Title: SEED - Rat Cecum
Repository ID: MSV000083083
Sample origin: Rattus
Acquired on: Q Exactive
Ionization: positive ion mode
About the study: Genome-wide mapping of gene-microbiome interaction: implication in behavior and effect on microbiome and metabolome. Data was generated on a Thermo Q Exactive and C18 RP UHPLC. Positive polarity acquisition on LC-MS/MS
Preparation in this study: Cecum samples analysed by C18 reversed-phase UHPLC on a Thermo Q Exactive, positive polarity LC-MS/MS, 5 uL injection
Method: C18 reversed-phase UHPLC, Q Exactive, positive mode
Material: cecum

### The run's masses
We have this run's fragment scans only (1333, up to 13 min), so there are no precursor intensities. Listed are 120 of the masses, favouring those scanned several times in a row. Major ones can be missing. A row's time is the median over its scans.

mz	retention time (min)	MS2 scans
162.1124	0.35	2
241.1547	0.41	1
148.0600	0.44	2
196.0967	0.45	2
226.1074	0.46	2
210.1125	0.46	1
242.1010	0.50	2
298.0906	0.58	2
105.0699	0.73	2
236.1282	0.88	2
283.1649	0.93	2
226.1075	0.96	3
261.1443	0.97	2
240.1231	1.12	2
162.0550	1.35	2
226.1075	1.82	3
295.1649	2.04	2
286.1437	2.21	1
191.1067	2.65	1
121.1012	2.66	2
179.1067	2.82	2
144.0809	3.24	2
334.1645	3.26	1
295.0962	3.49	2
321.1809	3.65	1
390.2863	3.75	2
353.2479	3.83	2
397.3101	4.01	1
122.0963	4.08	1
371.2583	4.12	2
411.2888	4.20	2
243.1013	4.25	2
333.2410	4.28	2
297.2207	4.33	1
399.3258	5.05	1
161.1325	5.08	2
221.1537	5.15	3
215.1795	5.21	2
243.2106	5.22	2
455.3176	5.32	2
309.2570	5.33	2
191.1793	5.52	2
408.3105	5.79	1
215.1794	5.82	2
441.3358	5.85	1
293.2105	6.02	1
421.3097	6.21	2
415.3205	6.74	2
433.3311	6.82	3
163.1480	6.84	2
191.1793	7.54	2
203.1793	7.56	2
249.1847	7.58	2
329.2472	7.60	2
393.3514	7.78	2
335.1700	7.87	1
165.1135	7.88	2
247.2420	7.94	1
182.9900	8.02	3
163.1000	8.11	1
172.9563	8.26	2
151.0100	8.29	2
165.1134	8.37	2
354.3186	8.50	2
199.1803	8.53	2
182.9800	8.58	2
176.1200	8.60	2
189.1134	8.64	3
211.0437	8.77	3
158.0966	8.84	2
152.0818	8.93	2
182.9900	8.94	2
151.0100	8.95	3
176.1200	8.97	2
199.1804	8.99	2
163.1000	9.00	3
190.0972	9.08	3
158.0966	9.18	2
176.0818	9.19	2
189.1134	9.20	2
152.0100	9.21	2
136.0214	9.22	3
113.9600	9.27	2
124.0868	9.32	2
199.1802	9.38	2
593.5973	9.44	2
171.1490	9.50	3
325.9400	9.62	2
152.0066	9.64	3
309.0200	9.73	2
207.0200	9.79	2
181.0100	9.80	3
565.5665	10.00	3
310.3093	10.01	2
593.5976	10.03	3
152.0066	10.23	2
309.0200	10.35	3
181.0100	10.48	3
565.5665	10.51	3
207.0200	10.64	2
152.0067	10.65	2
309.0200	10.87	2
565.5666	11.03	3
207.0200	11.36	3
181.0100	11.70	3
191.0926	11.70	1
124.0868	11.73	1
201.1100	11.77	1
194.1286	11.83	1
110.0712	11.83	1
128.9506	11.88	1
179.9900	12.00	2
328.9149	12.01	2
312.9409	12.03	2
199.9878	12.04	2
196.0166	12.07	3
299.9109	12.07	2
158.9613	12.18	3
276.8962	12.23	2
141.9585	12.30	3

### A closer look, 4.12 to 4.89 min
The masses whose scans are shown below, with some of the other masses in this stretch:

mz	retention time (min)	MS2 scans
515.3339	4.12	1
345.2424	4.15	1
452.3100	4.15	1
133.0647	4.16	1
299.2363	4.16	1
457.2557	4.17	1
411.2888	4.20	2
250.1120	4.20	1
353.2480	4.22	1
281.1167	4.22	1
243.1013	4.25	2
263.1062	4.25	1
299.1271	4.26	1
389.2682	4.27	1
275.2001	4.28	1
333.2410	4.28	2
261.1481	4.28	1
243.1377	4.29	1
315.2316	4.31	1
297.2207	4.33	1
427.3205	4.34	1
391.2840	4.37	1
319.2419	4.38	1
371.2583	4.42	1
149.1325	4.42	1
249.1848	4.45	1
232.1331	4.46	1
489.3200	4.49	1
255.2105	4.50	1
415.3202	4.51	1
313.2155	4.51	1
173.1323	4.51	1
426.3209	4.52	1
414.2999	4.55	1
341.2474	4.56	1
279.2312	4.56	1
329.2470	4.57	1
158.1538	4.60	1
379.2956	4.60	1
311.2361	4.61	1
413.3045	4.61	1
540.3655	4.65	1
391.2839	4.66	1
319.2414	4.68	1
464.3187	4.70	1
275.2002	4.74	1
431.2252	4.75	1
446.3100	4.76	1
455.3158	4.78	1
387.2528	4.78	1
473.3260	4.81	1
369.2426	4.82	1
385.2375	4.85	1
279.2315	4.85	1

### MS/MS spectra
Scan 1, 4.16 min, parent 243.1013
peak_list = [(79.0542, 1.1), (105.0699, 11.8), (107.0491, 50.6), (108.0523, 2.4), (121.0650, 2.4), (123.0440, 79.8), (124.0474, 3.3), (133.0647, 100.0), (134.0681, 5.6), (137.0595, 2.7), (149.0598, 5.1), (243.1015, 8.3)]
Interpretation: Neutral formula C15H14O3 ([M+H]+); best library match Equol, SMILES c1cc(O)ccc1C1COc2cc(O)ccc2C1.
Peak formulas, by exact mass:
  243.1015 = C15H15O3+ precursor
  149.0598 = C9H9O2+ from *C1COc2cc(O)ccc2C1
  137.0595 = C8H9O2+
  133.0647 = C9H9O+
  123.0440 = C7H7O2+
  121.0650 = C8H9O+
  107.0491 = C7H7O+ hydroxybenzyl
  105.0699 = C8H9+
  79.0542 = C6H7+

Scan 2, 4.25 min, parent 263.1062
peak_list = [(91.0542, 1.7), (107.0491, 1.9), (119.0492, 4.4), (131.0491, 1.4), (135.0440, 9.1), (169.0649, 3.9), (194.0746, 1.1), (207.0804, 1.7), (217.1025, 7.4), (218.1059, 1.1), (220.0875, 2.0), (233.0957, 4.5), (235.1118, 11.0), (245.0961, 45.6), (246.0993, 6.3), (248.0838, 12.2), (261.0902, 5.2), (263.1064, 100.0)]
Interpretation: The ion is C18H15O2+.
Peak formulas, by exact mass:
  263.1064 = C18H15O2+ precursor
  248.0838 = C17H12O2+•
  245.0961 = C18H13O+
  235.1118 = C17H15O+
  233.0957 = C17H13O+
  169.0649 = C12H9O+
  135.0440 = C8H7O2+
  119.0492 = C8H7O+
  107.0491 = C7H7O+

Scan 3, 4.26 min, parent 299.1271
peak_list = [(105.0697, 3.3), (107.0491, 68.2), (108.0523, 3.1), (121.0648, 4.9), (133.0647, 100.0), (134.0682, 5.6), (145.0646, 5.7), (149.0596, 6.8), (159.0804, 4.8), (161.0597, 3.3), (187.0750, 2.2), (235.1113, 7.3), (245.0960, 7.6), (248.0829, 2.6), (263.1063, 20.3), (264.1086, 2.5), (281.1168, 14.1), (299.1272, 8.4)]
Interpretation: [M+H]+ of Enterolactone (C18H18O4); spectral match. O=C1OCC(Cc2cccc(O)c2)C1Cc1cccc(O)c1.
Peak formulas, by exact mass:
  299.1272 = C18H19O4+ precursor
  281.1168 = C18H17O3+
  263.1063 = C18H15O2+
  245.0960 = C18H13O+
  235.1113 = C17H15O+
  187.0750 = C12H11O2+
  161.0597 = C10H9O2+
  159.0804 = C11H11O+
  149.0596 = C9H9O2+
  145.0646 = C10H9O+
  133.0647 = C9H9O+
  121.0648 = C8H9O+
  107.0491 = C7H7O+ from *Cc1cccc(O)c1
  105.0697 = C8H9+

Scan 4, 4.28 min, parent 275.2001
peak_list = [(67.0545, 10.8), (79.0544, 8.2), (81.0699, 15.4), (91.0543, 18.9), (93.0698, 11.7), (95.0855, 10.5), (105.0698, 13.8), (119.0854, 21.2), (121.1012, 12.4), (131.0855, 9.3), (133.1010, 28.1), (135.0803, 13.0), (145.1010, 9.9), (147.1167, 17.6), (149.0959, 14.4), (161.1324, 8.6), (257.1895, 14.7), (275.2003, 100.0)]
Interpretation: The ion is C18H27O2+.
Peak formulas, by exact mass:
  275.2003 = C18H27O2+ precursor
  257.1895 = C18H25O+
  161.1324 = C12H17+
  149.0959 = C10H13O+
  147.1167 = C11H15+
  145.1010 = C11H13+
  135.0803 = C9H11O+
  133.1010 = C10H13+
  131.0855 = C10H11+
  121.1012 = C9H13+
  119.0854 = C9H11+
  105.0698 = C8H9+
  95.0855 = C7H11+
  93.0698 = C7H9+
  91.0543 = C7H7+
  81.0699 = C6H9+
  79.0544 = C6H7+
  67.0545 = C5H7+

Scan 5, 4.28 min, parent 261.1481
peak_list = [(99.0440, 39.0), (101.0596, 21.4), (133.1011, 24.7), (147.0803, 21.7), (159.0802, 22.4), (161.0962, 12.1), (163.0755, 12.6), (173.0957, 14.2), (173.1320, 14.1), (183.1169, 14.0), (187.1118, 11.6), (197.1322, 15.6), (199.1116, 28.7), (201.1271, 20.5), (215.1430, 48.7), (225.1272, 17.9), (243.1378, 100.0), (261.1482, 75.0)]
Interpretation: C16H21O3+; most likely C16H20O3 as [M+H]+. No structure assigned.
Possible structures (probability):
  CC(O)C=CC1C=CC(=O)C1=CCCCCCC(=O)O as [M+H-H2O]+, p=7%
  CC=CCC1C=CC(=O)C1=CCC1CCCC(=O)O1 as [M+H]+, p=5%
  none of these, p=88%
Peak formulas, by exact mass:
  261.1482 = C16H21O3+ precursor
  243.1378 = C16H19O2+
  225.1272 = C16H17O+
  215.1430 = C15H19O+
  201.1271 = C14H17O+
  199.1116 = C14H15O+
  197.1322 = C15H17+
  187.1118 = C13H15O+
  183.1169 = C14H15+
  173.1320 = C13H17+
  173.0957 = C12H13O+
  163.0755 = C10H11O2+
  161.0962 = C11H13O+
  159.0802 = C11H11O+
  147.0803 = C10H11O+
  133.1011 = C10H13+
  101.0596 = C5H9O2+
  99.0440 = C5H7O2+

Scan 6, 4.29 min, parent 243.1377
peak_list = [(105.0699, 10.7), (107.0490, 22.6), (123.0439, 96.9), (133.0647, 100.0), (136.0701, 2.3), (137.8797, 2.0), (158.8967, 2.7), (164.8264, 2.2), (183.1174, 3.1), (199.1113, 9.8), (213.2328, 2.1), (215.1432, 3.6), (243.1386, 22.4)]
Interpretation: The ion is C16H19O2+.
Peak formulas, by exact mass:
  243.1386 = C16H19O2+ precursor
  199.1113 = C14H15O+
  133.0647 = C9H9O+
  123.0439 = C7H7O2+
  107.0490 = C7H7O+
  105.0699 = C8H9+

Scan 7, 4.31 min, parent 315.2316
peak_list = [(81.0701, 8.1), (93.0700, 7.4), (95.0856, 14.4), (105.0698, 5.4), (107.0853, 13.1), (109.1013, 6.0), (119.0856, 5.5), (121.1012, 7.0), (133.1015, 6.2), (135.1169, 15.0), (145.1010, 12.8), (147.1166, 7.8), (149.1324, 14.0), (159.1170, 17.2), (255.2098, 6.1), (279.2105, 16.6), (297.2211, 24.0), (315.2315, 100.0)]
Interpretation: The ion is C21H31O2+.
Peak formulas, by exact mass:
  315.2315 = C21H31O2+ precursor
  297.2211 = C21H29O+
  279.2105 = C21H27+
  255.2098 = C19H27+
  159.1170 = C12H15+
  149.1324 = C11H17+
  147.1166 = C11H15+
  145.1010 = C11H13+
  135.1169 = C10H15+
  133.1015 = C10H13+
  121.1012 = C9H13+
  119.0856 = C9H11+
  109.1013 = C8H13+
  107.0853 = C8H11+
  105.0698 = C8H9+
  95.0856 = C7H11+
  93.0700 = C7H9+
  81.0701 = C6H9+

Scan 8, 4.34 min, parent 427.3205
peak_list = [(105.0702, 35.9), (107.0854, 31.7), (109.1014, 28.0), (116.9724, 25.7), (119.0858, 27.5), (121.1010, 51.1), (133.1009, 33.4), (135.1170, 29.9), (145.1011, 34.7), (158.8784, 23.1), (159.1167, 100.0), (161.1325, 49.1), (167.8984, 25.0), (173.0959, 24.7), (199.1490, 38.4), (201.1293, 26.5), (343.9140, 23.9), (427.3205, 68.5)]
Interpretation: The ion is C28H43O3+.
Peak formulas, by exact mass:
  427.3205 = C28H43O3+ precursor
  199.1490 = C15H19+
  173.0959 = C12H13O+
  161.1325 = C12H17+
  159.1167 = C12H15+
  145.1011 = C11H13+
  135.1170 = C10H15+
  133.1009 = C10H13+
  121.1010 = C9H13+
  119.0858 = C9H11+
  109.1014 = C8H13+
  107.0854 = C8H11+
  105.0702 = C8H9+

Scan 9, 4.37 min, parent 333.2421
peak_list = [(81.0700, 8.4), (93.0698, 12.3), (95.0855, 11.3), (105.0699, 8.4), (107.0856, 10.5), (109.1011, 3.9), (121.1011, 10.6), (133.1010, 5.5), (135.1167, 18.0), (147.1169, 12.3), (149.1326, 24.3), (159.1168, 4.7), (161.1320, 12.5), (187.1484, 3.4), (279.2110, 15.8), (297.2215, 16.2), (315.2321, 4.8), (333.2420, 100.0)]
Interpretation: C21H33O3+; most likely C21H32O3 as [M+H]+. No structure assigned.
Possible structures for C21H32O3 [M+H]+ (probability):
  oxymetholone, CC12CC(=CO)C(=O)CC1CCC1C2CCC2(C)C1CCC2(C)O, p=12%
  Alfaxalone, CC(=O)C1CCC2C3CCC4CC(O)CCC4(C)C3C(=O)CC12C, p=4%
  CC(=O)C1=CCC2C3CCC4CC(O)C(O)CC4(C)C3CCC12C, p=3%
  CC12CCC3C(CCC4CC(O)CCC43C)C1CC=C2C(=O)CO (in silico), p=3%
  none of these, p=78%
Peak formulas, by exact mass:
  333.2420 = C21H33O3+ precursor
  315.2321 = C21H31O2+
  297.2215 = C21H29O+
  279.2110 = C21H27+
  187.1484 = C14H19+
  161.1320 = C12H17+
  159.1168 = C12H15+
  149.1326 = C11H17+
  147.1169 = C11H15+
  135.1167 = C10H15+
  133.1010 = C10H13+
  121.1011 = C9H13+
  109.1011 = C8H13+
  107.0856 = C8H11+
  105.0699 = C8H9+
  95.0855 = C7H11+
  93.0698 = C7H9+
  81.0700 = C6H9+

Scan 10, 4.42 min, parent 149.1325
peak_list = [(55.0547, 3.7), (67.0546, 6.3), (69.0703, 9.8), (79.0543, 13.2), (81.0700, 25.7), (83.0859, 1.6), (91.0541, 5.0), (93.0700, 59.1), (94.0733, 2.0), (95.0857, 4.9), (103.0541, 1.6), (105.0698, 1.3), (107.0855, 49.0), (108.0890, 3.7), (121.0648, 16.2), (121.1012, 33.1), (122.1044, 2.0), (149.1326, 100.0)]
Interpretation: The ion is C11H17+.
Peak formulas, by exact mass:
  149.1326 = C11H17+ precursor
  121.1012 = C9H13+
  107.0855 = C8H11+
  95.0857 = C7H11+
  93.0700 = C7H9+
  91.0541 = C7H7+
  81.0700 = C6H9+
  79.0543 = C6H7+
  69.0703 = C5H9+
  67.0546 = C5H7+
  55.0547 = C4H7+

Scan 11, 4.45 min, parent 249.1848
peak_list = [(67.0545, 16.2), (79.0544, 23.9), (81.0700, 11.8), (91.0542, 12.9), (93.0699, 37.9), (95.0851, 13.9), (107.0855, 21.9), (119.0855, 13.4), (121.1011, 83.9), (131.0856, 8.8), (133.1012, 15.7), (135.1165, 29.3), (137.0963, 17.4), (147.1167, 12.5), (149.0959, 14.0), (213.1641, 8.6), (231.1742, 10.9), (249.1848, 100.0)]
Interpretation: The ion is C16H25O2+.
Peak formulas, by exact mass:
  249.1848 = C16H25O2+ precursor
  231.1742 = C16H23O+
  213.1641 = C16H21+
  149.0959 = C10H13O+
  147.1167 = C11H15+
  137.0963 = C9H13O+
  135.1165 = C10H15+
  133.1012 = C10H13+
  131.0856 = C10H11+
  121.1011 = C9H13+
  119.0855 = C9H11+
  107.0855 = C8H11+
  95.0851 = C7H11+
  93.0699 = C7H9+
  91.0542 = C7H7+
  81.0700 = C6H9+
  79.0544 = C6H7+
  67.0545 = C5H7+

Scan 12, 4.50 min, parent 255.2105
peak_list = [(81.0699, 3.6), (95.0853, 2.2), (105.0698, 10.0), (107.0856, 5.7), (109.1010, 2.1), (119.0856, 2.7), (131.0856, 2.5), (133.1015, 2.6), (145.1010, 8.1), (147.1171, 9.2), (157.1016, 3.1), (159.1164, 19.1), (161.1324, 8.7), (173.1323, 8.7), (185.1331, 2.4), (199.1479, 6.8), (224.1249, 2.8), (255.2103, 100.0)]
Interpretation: The ion is C19H27+.
Possible structures for C19H30O2 [M+H-2H2O]+ (probability):
  CC12C=CCC1C1C(O)CC3CC(O)CCC3(C)C1CC2, p=10%
  none of these, p=90%
Peak formulas, by exact mass:
  255.2103 = C19H27+ precursor
  199.1479 = C15H19+
  185.1331 = C14H17+
  173.1323 = C13H17+
  161.1324 = C12H17+
  159.1164 = C12H15+
  157.1016 = C12H13+
  147.1171 = C11H15+
  145.1010 = C11H13+
  133.1015 = C10H13+
  131.0856 = C10H11+
  119.0856 = C9H11+
  109.1010 = C8H13+
  107.0856 = C8H11+
  105.0698 = C8H9+
  95.0853 = C7H11+
  81.0699 = C6H9+

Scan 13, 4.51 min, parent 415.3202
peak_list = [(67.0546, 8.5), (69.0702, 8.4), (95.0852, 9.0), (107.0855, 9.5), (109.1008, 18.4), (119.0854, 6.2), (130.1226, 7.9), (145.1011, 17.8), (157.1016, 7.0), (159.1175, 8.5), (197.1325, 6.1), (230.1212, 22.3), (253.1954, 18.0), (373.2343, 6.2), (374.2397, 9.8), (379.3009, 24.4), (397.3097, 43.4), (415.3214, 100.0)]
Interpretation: The ion is C27H43O3+.
Possible structures for C27H42O3 [M+H]+ (probability):
  CC1CCC2(OC1)OC1CC3C4CC=C5CC(O)CCC5(C)C4CCC3C1(C)C2C, p=5%
  Pseudodiosgenin, CC1=C(CCC(C)CO)OC2CC3C4CC=C5CC(O)CCC5(C)C4CCC3(C)C12, p=5%
  none of these, p=90%
Peak formulas, by exact mass:
  415.3214 = C27H43O3+ precursor
  397.3097 = C27H41O2+
  253.1954 = C19H25+
  197.1325 = C15H17+
  159.1175 = C12H15+
  157.1016 = C12H13+
  145.1011 = C11H13+
  119.0854 = C9H11+
  109.1008 = C8H13+
  107.0855 = C8H11+
  95.0852 = C7H11+
  69.0702 = C5H9+
  67.0546 = C5H7+

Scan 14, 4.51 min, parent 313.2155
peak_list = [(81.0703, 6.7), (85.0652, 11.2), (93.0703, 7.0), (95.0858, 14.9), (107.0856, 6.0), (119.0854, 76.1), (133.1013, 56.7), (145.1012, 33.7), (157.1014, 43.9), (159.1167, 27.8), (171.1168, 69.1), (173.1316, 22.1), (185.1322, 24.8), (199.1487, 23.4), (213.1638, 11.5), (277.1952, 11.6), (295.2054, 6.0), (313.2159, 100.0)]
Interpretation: Ion formula probably C21H29O2+.
Peak formulas, by exact mass:
  313.2159 = C21H29O2+ precursor
  295.2054 = C21H27O+
  277.1952 = C21H25+
  213.1638 = C16H21+
  199.1487 = C15H19+
  185.1322 = C14H17+
  173.1316 = C13H17+
  171.1168 = C13H15+
  159.1167 = C12H15+
  157.1014 = C12H13+
  145.1012 = C11H13+
  133.1013 = C10H13+
  119.0854 = C9H11+
  107.0856 = C8H11+
  95.0858 = C7H11+
  93.0703 = C7H9+
  85.0652 = C5H9O+
  81.0703 = C6H9+

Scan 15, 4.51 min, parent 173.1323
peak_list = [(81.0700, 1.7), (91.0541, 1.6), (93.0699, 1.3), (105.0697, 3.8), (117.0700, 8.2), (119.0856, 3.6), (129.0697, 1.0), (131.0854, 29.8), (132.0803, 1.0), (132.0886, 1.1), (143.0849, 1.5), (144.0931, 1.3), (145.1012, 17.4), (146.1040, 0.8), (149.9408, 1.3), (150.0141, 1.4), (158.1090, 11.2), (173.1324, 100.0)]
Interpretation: The ion is C13H17+.
Peak formulas, by exact mass:
  173.1324 = C13H17+ precursor
  158.1090 = C12H14+•
  145.1012 = C11H13+
  143.0849 = C11H11+
  131.0854 = C10H11+
  119.0856 = C9H11+
  117.0700 = C9H9+
  105.0697 = C8H9+
  93.0699 = C7H9+
  91.0541 = C7H7+
  81.0700 = C6H9+

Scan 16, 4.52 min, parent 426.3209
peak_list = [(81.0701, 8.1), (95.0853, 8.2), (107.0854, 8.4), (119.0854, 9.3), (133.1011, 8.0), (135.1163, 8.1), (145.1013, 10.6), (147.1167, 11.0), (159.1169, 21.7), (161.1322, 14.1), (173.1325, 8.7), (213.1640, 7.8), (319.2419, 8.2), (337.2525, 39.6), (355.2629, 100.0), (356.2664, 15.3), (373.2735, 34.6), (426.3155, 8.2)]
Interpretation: C24H40O5, [M+NH4]+: cholic acid or an isomer (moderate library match). CC(CCC(=O)O)C1CCC2C3C(O)CC4CC(O)CCC4(C)C3CC(O)C12C.
Peak formulas, by exact mass:
  373.2735 = C24H37O3+
  355.2629 = C24H35O2+
  337.2525 = C24H33O+
  213.1640 = C16H21+
  173.1325 = C13H17+
  161.1322 = C12H17+
  159.1169 = C12H15+
  147.1167 = C11H15+
  145.1013 = C11H13+
  135.1163 = C10H15+
  133.1011 = C10H13+
  119.0854 = C9H11+
  107.0854 = C8H11+
  95.0853 = C7H11+
  81.0701 = C6H9+

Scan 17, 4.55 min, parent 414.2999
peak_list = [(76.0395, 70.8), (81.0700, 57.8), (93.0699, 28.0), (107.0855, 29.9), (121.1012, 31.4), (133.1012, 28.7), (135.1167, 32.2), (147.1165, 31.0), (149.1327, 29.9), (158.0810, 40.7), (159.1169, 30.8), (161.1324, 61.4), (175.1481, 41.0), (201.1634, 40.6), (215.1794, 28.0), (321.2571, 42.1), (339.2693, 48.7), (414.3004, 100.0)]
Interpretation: Neutral formula C26H43NO5 ([M+H-2H2O]+); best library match Glycoursodeoxycholic acid, SMILES CC(CCC(=O)NCC(=O)O)C1CCC2C3C(O)CC4CC(O)CCC4(C)C3CCC12C. The isomer glycodeoxycholic acid (CC(CCC(=O)NCC(=O)O)C1CCC2C3CCC4CC(O)CCC4(C)C3CC(O)C12C) fits about as well.
Peak formulas, by exact mass:
  414.3004 = C26H40NO3+ precursor
  321.2571 = C24H33+
  215.1794 = C16H23+
  201.1634 = C15H21+
  175.1481 = C13H19+
  161.1324 = C12H17+
  159.1169 = C12H15+
  158.0810 = C7H12NO3+
  149.1327 = C11H17+
  147.1165 = C11H15+
  135.1167 = C10H15+
  133.1012 = C10H13+
  121.1012 = C9H13+
  107.0855 = C8H11+
  93.0699 = C7H9+
  81.0700 = C6H9+
  76.0395 = C2H6NO2+

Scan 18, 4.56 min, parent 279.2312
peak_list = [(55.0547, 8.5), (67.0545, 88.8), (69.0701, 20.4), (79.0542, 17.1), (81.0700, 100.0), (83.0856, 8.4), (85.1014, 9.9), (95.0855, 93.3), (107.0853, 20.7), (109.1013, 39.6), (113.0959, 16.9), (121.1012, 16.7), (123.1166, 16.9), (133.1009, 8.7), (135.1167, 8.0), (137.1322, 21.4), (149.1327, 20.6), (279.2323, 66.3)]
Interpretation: The ion is C18H31O2+. Likely class: Fatty Acyls.
Peak formulas, by exact mass:
  279.2323 = C18H31O2+ precursor
  149.1327 = C11H17+
  137.1322 = C10H17+
  135.1167 = C10H15+
  133.1009 = C10H13+
  123.1166 = C9H15+
  121.1012 = C9H13+
  113.0959 = C7H13O+
  109.1013 = C8H13+
  107.0853 = C8H11+
  95.0855 = C7H11+
  85.1014 = C6H13+
  83.0856 = C6H11+
  81.0700 = C6H9+
  79.0542 = C6H7+
  69.0701 = C5H9+
  67.0545 = C5H7+
  55.0547 = C4H7+

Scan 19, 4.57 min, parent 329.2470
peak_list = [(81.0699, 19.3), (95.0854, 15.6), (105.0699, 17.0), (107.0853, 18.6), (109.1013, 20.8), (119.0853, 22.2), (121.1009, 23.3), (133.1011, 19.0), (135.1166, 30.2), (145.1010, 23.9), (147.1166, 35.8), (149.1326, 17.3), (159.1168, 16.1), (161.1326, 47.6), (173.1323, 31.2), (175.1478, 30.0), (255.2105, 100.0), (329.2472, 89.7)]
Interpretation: The ion is C22H33O2+.
Peak formulas, by exact mass:
  329.2472 = C22H33O2+ precursor
  255.2105 = C19H27+
  175.1478 = C13H19+
  173.1323 = C13H17+
  161.1326 = C12H17+
  159.1168 = C12H15+
  149.1326 = C11H17+
  147.1166 = C11H15+
  145.1010 = C11H13+
  135.1166 = C10H15+
  133.1011 = C10H13+
  121.1009 = C9H13+
  119.0853 = C9H11+
  109.1013 = C8H13+
  107.0853 = C8H11+
  105.0699 = C8H9+
  95.0854 = C7H11+
  81.0699 = C6H9+

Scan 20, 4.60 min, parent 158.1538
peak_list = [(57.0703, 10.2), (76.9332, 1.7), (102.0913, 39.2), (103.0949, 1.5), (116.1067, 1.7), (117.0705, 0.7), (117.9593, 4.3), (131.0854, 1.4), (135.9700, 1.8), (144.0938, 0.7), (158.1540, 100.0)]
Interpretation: C9H20NO+; most likely C9H19NO as [M+H]+. No structure assigned.
Peak formulas, by exact mass:
  158.1540 = C9H20NO+ precursor
  116.1067 = C6H14NO+
  102.0913 = C5H12NO+
  57.0703 = C4H9+

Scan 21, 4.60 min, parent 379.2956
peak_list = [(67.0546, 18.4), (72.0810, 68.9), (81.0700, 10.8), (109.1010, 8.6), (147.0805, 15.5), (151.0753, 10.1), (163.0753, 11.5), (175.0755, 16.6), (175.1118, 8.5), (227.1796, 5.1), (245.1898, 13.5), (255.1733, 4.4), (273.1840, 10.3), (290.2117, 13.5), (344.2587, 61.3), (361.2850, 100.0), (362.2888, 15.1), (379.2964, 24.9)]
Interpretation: C22H39N2O3+; most likely C22H38N2O3 as [M+H]+. No structure assigned.
Peak formulas, by exact mass:
  379.2964 = C22H39N2O3+ precursor
  361.2850 = C22H37N2O2+
  344.2587 = C22H34NO2+
  290.2117 = C18H28NO2+
  245.1898 = C17H25O+
  175.1118 = C12H15O+
  175.0755 = C11H11O2+
  163.0753 = C10H11O2+
  151.0753 = C9H11O2+
  147.0805 = C10H11O+
  109.1010 = C8H13+
  81.0700 = C6H9+
  72.0810 = C4H10N+
  67.0546 = C5H7+

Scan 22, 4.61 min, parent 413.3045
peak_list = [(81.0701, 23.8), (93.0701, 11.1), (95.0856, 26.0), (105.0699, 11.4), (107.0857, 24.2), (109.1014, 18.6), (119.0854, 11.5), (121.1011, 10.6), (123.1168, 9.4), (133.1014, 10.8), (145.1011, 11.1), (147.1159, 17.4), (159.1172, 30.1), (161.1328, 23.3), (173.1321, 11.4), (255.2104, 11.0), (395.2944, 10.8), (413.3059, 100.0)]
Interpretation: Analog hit: a known compound | CC(=CCCC(C)C1CCC2(C)C3=CCC4C(C)(C)C(=O)CCC4(C)C3CCC12C)C(=O)O | [M+H]+ | delta -42.0470 | -C3H6. (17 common, 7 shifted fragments) Formula C27H40O3, [M+H]+. Treat the relationship as a lead only.
Peak formulas, by exact mass:
  413.3059 = C27H41O3+ precursor
  395.2944 = C27H39O2+
  173.1321 = C13H17+
  161.1328 = C12H17+
  159.1172 = C12H15+
  147.1159 = C11H15+
  145.1011 = C11H13+
  133.1014 = C10H13+
  123.1168 = C9H15+
  121.1011 = C9H13+
  119.0854 = C9H11+
  109.1014 = C8H13+
  107.0857 = C8H11+
  105.0699 = C8H9+
  95.0856 = C7H11+
  93.0701 = C7H9+
  81.0701 = C6H9+

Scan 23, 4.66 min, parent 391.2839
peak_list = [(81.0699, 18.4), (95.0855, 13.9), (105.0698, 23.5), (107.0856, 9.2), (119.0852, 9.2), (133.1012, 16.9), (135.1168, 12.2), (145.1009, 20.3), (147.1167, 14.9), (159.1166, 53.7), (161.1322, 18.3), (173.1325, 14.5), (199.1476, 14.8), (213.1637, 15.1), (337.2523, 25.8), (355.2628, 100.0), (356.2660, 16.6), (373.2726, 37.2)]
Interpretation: C24H39O4+; most likely C24H38O4 as [M+H]+. No structure assigned.
Possible structures for C24H38O4 [M+H]+ (probability):
  CC(CCC(=O)O)C1CCC2C3CC(=O)C4CC(O)CCC4(C)C3CCC12C, p=9%
  3beta,7beta-Dihydroxychol-5-en-24-oic Acid, CC(CCC(=O)O)C1CCC2C3C(O)C=C4CC(O)CCC4(C)C3CCC12C, p=5%
  none of these, p=86%
Peak formulas, by exact mass:
  373.2726 = C24H37O3+
  355.2628 = C24H35O2+
  337.2523 = C24H33O+
  213.1637 = C16H21+
  199.1476 = C15H19+
  173.1325 = C13H17+
  161.1322 = C12H17+
  159.1166 = C12H15+
  147.1167 = C11H15+
  145.1009 = C11H13+
  135.1168 = C10H15+
  133.1012 = C10H13+
  119.0852 = C9H11+
  107.0856 = C8H11+
  105.0698 = C8H9+
  95.0855 = C7H11+
  81.0699 = C6H9+

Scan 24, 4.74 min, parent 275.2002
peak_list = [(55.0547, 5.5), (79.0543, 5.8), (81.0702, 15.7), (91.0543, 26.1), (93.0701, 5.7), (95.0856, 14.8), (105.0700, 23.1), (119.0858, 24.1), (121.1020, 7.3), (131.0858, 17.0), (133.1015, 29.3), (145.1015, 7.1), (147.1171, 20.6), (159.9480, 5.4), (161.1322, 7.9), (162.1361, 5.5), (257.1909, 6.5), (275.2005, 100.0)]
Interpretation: The ion is C18H27O2+.
Peak formulas, by exact mass:
  275.2005 = C18H27O2+ precursor
  257.1909 = C18H25O+
  161.1322 = C12H17+
  147.1171 = C11H15+
  145.1015 = C11H13+
  133.1015 = C10H13+
  131.0858 = C10H11+
  121.1020 = C9H13+
  119.0858 = C9H11+
  105.0700 = C8H9+
  95.0856 = C7H11+
  93.0701 = C7H9+
  91.0543 = C7H7+
  81.0702 = C6H9+
  79.0543 = C6H7+
  55.0547 = C4H7+

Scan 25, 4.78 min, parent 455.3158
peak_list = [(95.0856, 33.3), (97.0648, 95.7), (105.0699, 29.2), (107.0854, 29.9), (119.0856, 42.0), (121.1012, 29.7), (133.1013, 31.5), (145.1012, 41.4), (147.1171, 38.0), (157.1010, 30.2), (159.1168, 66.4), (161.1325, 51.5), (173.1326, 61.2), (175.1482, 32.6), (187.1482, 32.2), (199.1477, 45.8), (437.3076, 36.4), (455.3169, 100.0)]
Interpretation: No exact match. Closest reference: enoxolone, CC1(C(=O)O)CCC2(C)CCC3(C)C(=CC(=O)C4C5(C)CCC(O)C(C)(C)C5CCC43C)C2C1 ([M+H-H2O]+ 453.3363), shifted by +1.9793 (+O -CH2). 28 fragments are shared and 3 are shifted. That gives C29H43O4+. Treat the relationship as a lead only.
Peak formulas, by exact mass:
  455.3169 = C29H43O4+ precursor
  199.1477 = C15H19+
  187.1482 = C14H19+
  175.1482 = C13H19+
  173.1326 = C13H17+
  161.1325 = C12H17+
  159.1168 = C12H15+
  157.1010 = C12H13+
  147.1171 = C11H15+
  145.1012 = C11H13+
  133.1013 = C10H13+
  121.1012 = C9H13+
  119.0856 = C9H11+
  107.0854 = C8H11+
  105.0699 = C8H9+
  97.0648 = C6H9O+
  95.0856 = C7H11+

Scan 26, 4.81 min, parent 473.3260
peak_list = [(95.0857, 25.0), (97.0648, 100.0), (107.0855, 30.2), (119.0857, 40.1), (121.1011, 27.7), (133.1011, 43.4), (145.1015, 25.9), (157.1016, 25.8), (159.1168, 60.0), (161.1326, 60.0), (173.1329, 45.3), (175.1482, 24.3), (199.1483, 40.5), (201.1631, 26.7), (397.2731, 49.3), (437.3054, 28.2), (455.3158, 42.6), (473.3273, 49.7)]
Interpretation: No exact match. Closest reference: Asiatic Acid, CC1CCC2(C(=O)O)CCC3(C)C(=CCC4C5(C)CC(O)C(O)C(C)(CO)C5CCC43C)C2C1C ([M+H-H2O]+ 471.3469), shifted by +1.9793 (+O -CH2). 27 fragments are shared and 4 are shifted. Ion formula C29H45O5+. Treat the relationship as a lead only.
Peak formulas, by exact mass:
  473.3273 = C29H45O5+ precursor
  455.3158 = C29H43O4+
  437.3054 = C29H41O3+
  201.1631 = C15H21+
  199.1483 = C15H19+
  175.1482 = C13H19+
  173.1329 = C13H17+
  161.1326 = C12H17+
  159.1168 = C12H15+
  157.1016 = C12H13+
  145.1015 = C11H13+
  133.1011 = C10H13+
  121.1011 = C9H13+
  119.0857 = C9H11+
  107.0855 = C8H11+
  97.0648 = C6H9O+
  95.0857 = C7H11+

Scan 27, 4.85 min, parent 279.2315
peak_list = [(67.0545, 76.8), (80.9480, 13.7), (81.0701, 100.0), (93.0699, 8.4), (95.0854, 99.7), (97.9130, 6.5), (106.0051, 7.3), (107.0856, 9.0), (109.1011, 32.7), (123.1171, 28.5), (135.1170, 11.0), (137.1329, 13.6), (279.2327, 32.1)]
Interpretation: The ion is C18H31O2+.
Peak formulas, by exact mass:
  279.2327 = C18H31O2+ precursor
  137.1329 = C10H17+
  135.1170 = C10H15+
  123.1171 = C9H15+
  109.1011 = C8H13+
  107.0856 = C8H11+
  95.0854 = C7H11+
  93.0699 = C7H9+
  81.0701 = C6H9+
  67.0545 = C5H7+

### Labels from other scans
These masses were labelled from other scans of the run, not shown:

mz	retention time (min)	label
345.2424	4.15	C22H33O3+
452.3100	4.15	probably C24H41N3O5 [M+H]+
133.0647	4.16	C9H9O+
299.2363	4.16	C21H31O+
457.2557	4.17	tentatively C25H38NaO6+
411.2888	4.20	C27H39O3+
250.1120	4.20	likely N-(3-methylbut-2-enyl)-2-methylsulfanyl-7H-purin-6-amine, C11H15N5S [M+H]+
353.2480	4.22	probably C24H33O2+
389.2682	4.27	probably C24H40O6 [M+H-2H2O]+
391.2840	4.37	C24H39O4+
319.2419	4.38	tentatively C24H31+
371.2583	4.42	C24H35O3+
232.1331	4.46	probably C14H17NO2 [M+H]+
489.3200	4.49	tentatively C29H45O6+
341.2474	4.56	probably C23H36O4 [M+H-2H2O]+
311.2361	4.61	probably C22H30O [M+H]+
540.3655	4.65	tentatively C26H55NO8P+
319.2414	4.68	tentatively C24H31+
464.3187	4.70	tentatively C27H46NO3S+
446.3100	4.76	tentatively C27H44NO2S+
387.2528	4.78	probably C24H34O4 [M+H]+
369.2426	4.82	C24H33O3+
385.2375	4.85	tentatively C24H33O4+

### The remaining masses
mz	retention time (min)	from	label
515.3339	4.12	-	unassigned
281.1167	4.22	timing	probably [M+H-H2O]+ of the molecule that gives 299.1271 (putatively Enterolactone)
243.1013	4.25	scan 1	putatively Equol, C15H14O3 [M+H]+
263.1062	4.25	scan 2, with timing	probably [M+H-2H2O]+ of the molecule that gives 299.1271 (putatively Enterolactone)
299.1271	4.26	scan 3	putatively Enterolactone, C18H18O4 [M+H]+
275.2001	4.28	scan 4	C18H27O2+
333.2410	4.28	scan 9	probably C21H32O3 [M+H]+
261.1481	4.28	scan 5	probably C16H20O3 [M+H]+
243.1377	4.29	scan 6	C16H19O2+
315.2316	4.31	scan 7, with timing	probably [M+H-H2O]+ of the molecule that gives 333.2410 (C21H32O3)
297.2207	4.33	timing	probably [M+H-2H2O]+ of the molecule that gives 333.2410 (C21H32O3)
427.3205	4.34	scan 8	C28H43O3+
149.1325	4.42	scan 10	C11H17+
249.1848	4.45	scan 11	C16H25O2+
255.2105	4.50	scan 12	C19H27+
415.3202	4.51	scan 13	C27H43O3+
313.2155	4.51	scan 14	tentatively C21H29O2+
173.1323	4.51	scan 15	C13H17+
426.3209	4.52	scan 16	tentatively cholic acid or an isomer, C24H40O5 [M+NH4]+
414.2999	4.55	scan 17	putatively Glycoursodeoxycholic acid or an isomer, C26H43NO5 [M+H-2H2O]+
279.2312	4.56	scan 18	C18H31O2+
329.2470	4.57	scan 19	C22H33O2+
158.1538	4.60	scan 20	probably C9H19NO [M+H]+
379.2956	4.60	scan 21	probably C22H38N2O3 [M+H]+
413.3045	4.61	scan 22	probably C27H40O3 [M+H]+
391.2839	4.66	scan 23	probably C24H38O4 [M+H]+
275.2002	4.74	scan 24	C18H27O2+
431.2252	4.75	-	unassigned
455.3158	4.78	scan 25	C29H43O4+
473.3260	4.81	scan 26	C29H45O5+
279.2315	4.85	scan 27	C18H31O2+

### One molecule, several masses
- At 4.26 min, 3 masses probably come from one molecule, putatively Enterolactone (C18H18O4): 299.1271 [M+H]+, 281.1167 [M+H-H2O]+ and 263.1062 [M+H-2H2O]+.
- At 4.28 min, 3 masses probably come from one molecule, C21H32O3: 333.2410 [M+H]+, 315.2316 [M+H-H2O]+ and 297.2207 [M+H-2H2O]+.